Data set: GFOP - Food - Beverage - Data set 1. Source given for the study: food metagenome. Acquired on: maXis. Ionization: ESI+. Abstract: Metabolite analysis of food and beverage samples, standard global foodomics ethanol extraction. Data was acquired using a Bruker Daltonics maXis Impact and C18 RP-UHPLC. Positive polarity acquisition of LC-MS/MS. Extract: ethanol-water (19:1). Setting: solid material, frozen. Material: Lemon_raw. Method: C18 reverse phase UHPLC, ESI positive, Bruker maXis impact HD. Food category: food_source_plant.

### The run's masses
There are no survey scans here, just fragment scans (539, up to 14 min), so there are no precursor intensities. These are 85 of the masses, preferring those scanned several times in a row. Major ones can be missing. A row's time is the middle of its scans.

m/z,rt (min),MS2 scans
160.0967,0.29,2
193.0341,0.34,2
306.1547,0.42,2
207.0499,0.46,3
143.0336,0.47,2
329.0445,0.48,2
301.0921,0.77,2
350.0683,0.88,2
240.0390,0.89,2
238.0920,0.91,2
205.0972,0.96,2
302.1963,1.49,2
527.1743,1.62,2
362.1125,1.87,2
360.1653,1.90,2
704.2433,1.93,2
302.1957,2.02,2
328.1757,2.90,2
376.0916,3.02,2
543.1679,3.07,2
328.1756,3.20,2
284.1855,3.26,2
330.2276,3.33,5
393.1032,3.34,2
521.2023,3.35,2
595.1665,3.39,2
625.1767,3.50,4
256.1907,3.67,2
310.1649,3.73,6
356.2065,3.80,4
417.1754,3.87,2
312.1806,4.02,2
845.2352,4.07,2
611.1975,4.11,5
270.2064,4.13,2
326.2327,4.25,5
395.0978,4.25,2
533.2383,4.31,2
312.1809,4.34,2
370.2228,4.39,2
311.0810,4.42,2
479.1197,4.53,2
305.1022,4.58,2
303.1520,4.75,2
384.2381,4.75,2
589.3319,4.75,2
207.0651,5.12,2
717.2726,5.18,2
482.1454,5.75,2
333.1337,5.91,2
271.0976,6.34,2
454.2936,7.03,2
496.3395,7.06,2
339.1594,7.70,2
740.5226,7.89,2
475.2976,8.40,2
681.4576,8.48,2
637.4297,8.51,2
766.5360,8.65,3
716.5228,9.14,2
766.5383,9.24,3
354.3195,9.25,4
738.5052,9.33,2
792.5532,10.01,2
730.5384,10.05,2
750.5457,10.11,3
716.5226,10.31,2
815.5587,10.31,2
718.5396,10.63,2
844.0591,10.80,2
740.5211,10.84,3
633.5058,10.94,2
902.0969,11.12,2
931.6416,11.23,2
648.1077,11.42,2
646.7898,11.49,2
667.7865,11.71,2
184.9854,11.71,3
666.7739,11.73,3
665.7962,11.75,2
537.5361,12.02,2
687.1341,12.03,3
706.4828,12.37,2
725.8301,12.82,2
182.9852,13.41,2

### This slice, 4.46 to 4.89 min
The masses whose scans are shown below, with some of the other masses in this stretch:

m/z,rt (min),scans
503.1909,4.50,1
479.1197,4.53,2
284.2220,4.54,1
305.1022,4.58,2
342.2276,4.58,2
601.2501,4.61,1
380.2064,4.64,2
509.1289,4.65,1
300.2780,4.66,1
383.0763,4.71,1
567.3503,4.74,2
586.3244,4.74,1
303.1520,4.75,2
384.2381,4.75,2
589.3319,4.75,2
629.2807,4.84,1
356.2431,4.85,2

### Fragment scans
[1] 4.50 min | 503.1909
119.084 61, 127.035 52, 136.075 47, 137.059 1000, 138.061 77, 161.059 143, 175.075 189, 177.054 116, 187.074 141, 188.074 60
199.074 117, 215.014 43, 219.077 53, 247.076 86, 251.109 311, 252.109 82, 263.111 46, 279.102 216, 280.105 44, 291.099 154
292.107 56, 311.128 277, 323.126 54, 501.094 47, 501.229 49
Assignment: The ion is C26H31O10+. (p = 1.00).
Peak formulas, by exact mass: 137.059 C8H9O2+; 161.059 C10H9O2+; 175.075 C11H11O2+; 177.054 C10H9O3+; 187.074 C12H11O2+; 247.076 C17H11O2+; 279.102 C18H15O3+; 311.128 C19H19O4+

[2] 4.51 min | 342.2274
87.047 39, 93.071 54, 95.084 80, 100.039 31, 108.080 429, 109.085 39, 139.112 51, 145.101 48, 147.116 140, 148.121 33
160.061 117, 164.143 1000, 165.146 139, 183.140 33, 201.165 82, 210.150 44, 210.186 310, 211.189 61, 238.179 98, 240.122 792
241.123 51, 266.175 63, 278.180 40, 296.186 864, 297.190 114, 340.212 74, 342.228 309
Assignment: Likely formula C18H31NO5 ([M+H]+, ion C18H32NO5+). (p = 0.86).
Peak formulas, by exact mass: 108.080 C7H10N+; 139.112 C9H15O+; 145.101 C11H13+; 147.116 C11H15+; 160.061 C6H10NO4+; 164.143 C11H18N+; 210.186 C13H24NO+; 238.179 C14H24NO2+; 240.122 C12H18NO4+; 266.175 C15H24NO3+ (C3H8O2 lost); 296.186 C16H26NO4+ (C2H6O lost); 342.228 C18H32NO5+ (precursor)

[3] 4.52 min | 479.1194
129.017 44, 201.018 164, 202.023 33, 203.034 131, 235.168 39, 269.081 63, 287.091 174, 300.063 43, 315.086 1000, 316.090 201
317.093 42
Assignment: Best ion formula, uncertain: C22H23O12+. (p = 0.67).
Peak formulas, by exact mass: 129.017 C5H5O4+; 203.034 C11H7O4+; 269.081 C16H13O4+; 287.091 C16H15O5+; 315.086 C17H15O6+

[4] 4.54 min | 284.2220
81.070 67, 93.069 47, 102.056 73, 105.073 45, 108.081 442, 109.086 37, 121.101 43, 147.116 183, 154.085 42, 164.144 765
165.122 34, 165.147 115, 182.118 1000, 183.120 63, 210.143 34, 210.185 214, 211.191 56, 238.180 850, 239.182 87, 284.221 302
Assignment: Likely formula C16H29NO3 ([M+H]+, ion C16H30NO3+). (p = 0.78). Class: Carboxylic acids and derivatives.
Peak formulas, by exact mass: 81.070 C6H9+; 93.069 C7H9+; 102.056 C4H8NO2+; 108.081 C7H10N+; 121.101 C9H13+; 147.116 C11H15+; 164.144 C11H18N+; 182.118 C10H16NO2+; 210.185 C13H24NO+ (C3H6O2 lost); 238.180 C14H24NO2+ (C2H6O lost); 284.221 C16H30NO3+ (precursor)

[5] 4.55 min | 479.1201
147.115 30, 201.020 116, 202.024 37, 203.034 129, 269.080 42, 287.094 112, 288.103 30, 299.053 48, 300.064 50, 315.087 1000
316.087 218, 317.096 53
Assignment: Best ion formula, uncertain: C22H23O12+. This scan alone may not settle the call. (p = 0.75).
Peak formulas, by exact mass: 203.034 C11H7O4+; 269.080 C16H13O4+; 315.087 C17H15O6+

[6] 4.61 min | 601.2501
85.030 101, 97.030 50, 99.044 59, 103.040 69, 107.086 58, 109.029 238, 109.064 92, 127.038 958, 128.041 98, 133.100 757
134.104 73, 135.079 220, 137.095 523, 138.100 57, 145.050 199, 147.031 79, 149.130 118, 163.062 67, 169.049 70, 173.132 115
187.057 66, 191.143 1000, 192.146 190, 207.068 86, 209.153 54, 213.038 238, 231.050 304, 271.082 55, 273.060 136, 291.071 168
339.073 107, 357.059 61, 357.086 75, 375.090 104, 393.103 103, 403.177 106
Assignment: Likely formula C28H40O14 ([M+H]+, ion C28H41O14+). (p = 0.95).
Peak formulas, by exact mass: 99.044 C5H7O2+; 107.086 C8H11+; 109.029 C6H5O2+; 109.064 C7H9O+; 127.038 C6H7O3+; 145.050 C6H9O4+; 169.049 C8H9O4+; 173.132 C13H17+; 191.143 C13H19O+; 209.153 C13H21O2+; 231.050 C9H11O7+; 271.082 C12H15O7+; 273.060 C11H13O8+; 291.071 C11H15O9+; 393.103 C15H21O12+
Candidates for C28H40O14 [M+H]+, with the chance of each: CC1=CC(=O)CC(C)(C)C1C=CC(C)OC1OC(COC(=O)CC(=O)O)C(O)C(OC(=O)CC(C)(O)CC(=O)O)C1O (in silico) 0.19; other 0.81

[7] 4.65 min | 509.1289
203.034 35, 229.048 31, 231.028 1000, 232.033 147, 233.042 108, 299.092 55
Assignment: Likely formula C23H24O13 ([M+H]+, ion C23H25O13+). (p = 0.80). Class: Coumarins and derivatives.
Peak formulas, by exact mass: 231.028 C12H7O5+

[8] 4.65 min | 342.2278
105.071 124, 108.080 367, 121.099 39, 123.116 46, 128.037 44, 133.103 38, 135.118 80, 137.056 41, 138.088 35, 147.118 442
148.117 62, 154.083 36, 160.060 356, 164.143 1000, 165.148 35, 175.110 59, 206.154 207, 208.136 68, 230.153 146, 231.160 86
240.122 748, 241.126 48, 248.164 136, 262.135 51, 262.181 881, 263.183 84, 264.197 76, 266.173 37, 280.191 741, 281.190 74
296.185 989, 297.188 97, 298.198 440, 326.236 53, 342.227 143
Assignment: Likely formula C18H31NO5 ([M+H]+, ion C18H32NO5+). (p = 0.83).
Peak formulas, by exact mass: 108.080 C7H10N+; 123.116 C9H15+; 147.118 C11H15+; 160.060 C6H10NO4+; 164.143 C11H18N+; 206.154 C13H20NO+; 230.153 C15H20NO+; 231.160 C12H23O4+; 240.122 C12H18NO4+; 248.164 C15H22NO2+; 262.181 C16H24NO2+; 280.191 C16H26NO3+ (C2H6O2 lost); 296.185 C16H26NO4+ (C2H6O lost); 342.227 C18H32NO5+ (precursor)

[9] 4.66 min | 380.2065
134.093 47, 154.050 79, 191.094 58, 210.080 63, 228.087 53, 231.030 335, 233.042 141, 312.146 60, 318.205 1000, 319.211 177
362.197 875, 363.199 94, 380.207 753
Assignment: Best ion formula, uncertain: C20H30NO6+.

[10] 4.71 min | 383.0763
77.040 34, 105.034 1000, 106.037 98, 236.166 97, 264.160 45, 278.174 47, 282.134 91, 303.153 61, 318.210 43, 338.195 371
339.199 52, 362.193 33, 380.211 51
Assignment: Best ion formula, uncertain: C20H15O8+. (p = 0.56).
Peak formulas, by exact mass: 105.034 C7H5O+
Candidates for C20H14O8 [M+H]+, with the chance of each: (3,8-diacetyloxy-2-oxochromen-4-yl) benzoate, CC(=O)Oc1c(OC(=O)c2ccccc2)c2cccc(OC(C)=O)c2oc1=O 0.13; (4,8-diacetyloxy-2-oxochromen-3-yl) benzoate, CC(=O)Oc1c(OC(=O)c2ccccc2)c(=O)oc2c(OC(C)=O)cccc12 0.12; (3,7-diacetyloxy-2-oxochromen-4-yl) benzoate, CC(=O)Oc1ccc2c(OC(=O)c3ccccc3)c(OC(C)=O)c(=O)oc2c1 0.11; (4,5-diacetyloxy-2-oxochromen-3-yl) benzoate, CC(=O)Oc1cccc2oc(=O)c(OC(=O)c3ccccc3)c(OC(C)=O)c12 0.10; (3,5-diacetyloxy-2-oxochromen-4-yl) benzoate, CC(=O)Oc1c(OC(=O)c2ccccc2)c2c(OC(C)=O)cccc2oc1=O 0.06; other 0.48

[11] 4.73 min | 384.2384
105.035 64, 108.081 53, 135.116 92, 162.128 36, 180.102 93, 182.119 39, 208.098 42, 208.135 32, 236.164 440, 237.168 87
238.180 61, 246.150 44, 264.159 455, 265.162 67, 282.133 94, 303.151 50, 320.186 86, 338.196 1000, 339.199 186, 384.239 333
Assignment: Best ion formula, uncertain: C20H34NO6+. (p = 0.54).
Peak formulas, by exact mass: 108.081 C7H10N+; 135.116 C10H15+; 180.102 C10H14NO2+; 236.164 C14H22NO2+; 238.180 C14H24NO2+; 264.159 C15H22NO3+; 282.133 C14H20NO5+; 320.186 C18H26NO4+; 338.196 C18H28NO5+ (C2H6O lost); 384.239 C20H34NO6+ (precursor)

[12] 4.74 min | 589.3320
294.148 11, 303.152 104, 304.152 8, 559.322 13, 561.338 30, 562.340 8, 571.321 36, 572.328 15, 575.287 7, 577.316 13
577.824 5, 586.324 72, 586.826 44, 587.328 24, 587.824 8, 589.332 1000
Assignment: Best ion formula, uncertain: C27H46N6NaO7+. (p = 0.57).
Peak formulas, by exact mass: 294.148 C19H20NO2+; 303.152 C11H24N2NaO6+; 559.322 C26H44N6NaO6+ (CH2O lost); 561.338 C26H46N6NaO6+ (CO lost); 571.321 C27H44N6NaO6+ (H2O lost); 572.328 C27H45N6NaO6+•

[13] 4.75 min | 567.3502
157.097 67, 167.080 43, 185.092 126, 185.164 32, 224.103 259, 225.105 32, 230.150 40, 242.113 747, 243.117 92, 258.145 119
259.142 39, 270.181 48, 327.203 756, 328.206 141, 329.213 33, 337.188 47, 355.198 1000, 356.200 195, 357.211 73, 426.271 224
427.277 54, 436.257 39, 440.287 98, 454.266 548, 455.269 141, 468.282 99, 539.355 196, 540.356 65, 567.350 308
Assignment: Likely formula C27H46N6O7 ([M+H]+, ion C27H47N6O7+). (p = 1.00). Class: Carboxylic acids and derivatives.
Peak formulas, by exact mass: 157.097 C7H13N2O2+; 167.080 C8H11N2O2+; 185.092 C8H13N2O3+; 224.103 C10H14N3O3+; 242.113 C10H16N3O4+; 258.145 C11H20N3O4+; 270.181 C13H24N3O3+; 327.203 C15H27N4O4+; 355.198 C16H27N4O5+; 426.271 C20H36N5O5+; 440.287 C21H38N5O5+; 454.266 C21H36N5O6+; 468.282 C22H38N5O6+ (C5H9NO lost); 539.355 C26H47N6O6+ (CO lost); 567.350 C27H47N6O7+ (precursor)
Candidates for C27H46N6O7 [M+H]+, with the chance of each: Cyclo(glycylleucylvalylleucylprolylseryl), CC(C)CC1N=C(O)C(C(C)C)N=C(O)C(CC(C)C)N=C(O)CN=C(O)C(CO)N=C(O)C2CCCN2C1=O 0.09; CCC(C)C1NC(=O)CNC(=O)C(CO)NC(=O)C2CCCN2C(=O)C(C(C)CC)NC(=O)C(C(C)C)NC1=O (in silico) 0.06; other 0.85

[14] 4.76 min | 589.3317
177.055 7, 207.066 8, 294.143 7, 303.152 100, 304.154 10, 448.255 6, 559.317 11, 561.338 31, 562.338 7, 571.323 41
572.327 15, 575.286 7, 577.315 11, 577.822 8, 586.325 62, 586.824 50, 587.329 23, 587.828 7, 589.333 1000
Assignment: Appears at about the same time as scan 13, and together they fit one molecule, C27H46N6O7, as [M+H]+ there and [M+Na]+ here. That would make the ion C27H46N6NaO7+.
Peak formulas, by exact mass: 177.055 C10H9O3+; 294.143 C12H21N3NaO4+; 303.152 C11H24N2NaO6+; 448.255 C22H34N5O5+; 561.338 C26H46N6NaO6+ (CO lost); 571.323 C27H44N6NaO6+ (H2O lost)

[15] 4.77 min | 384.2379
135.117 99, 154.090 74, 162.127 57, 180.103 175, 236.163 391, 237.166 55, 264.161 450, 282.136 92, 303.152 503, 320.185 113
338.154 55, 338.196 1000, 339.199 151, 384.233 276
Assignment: Best ion formula, uncertain: C20H34NO6+. This scan alone may not settle the call.

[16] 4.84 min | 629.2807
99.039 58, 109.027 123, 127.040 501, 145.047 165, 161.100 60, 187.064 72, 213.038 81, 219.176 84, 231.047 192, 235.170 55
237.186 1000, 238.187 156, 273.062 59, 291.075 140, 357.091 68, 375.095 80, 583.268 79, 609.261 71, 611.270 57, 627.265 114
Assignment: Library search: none. No formula scored well.

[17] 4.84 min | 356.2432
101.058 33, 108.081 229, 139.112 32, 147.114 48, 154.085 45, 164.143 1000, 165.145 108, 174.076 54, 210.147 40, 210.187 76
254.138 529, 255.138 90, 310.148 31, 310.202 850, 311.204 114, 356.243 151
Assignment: Likely formula C19H33NO5 ([M+H]+, ion C19H34NO5+). (p = 0.94).
Peak formulas, by exact mass: 108.081 C7H10N+; 164.143 C11H18N+; 174.076 C7H12NO4+; 254.138 C13H20NO4+; 310.202 C17H28NO4+ (C2H6O lost); 356.243 C19H34NO5+ (precursor)

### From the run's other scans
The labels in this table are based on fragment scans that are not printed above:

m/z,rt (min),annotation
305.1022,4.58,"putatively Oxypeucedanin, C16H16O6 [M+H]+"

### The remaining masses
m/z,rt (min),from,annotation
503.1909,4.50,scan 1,C26H31O10+
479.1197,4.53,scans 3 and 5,tentatively C22H23O12+
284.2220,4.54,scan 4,probably C16H29NO3 [M+H]+
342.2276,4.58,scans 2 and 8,probably C18H31NO5 [M+H]+
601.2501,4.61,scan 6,probably C28H40O14 [M+H]+
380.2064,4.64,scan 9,tentatively C20H30NO6+
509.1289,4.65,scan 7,probably C23H24O13 [M+H]+
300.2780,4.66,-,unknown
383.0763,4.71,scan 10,tentatively C20H15O8+
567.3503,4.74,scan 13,probably C27H46N6O7 [M+H]+
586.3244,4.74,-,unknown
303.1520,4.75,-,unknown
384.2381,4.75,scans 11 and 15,tentatively C20H34NO6+
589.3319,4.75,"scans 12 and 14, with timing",probably [M+Na]+ of the molecule that gives 567.3503 (C27H46N6O7)
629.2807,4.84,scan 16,unknown
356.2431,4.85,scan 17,probably C19H33NO5 [M+H]+

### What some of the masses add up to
- At 4.74 min, 2 masses probably come from one molecule, C27H46N6O7: 567.3503 [M+H]+ and 589.3319 [M+Na]+.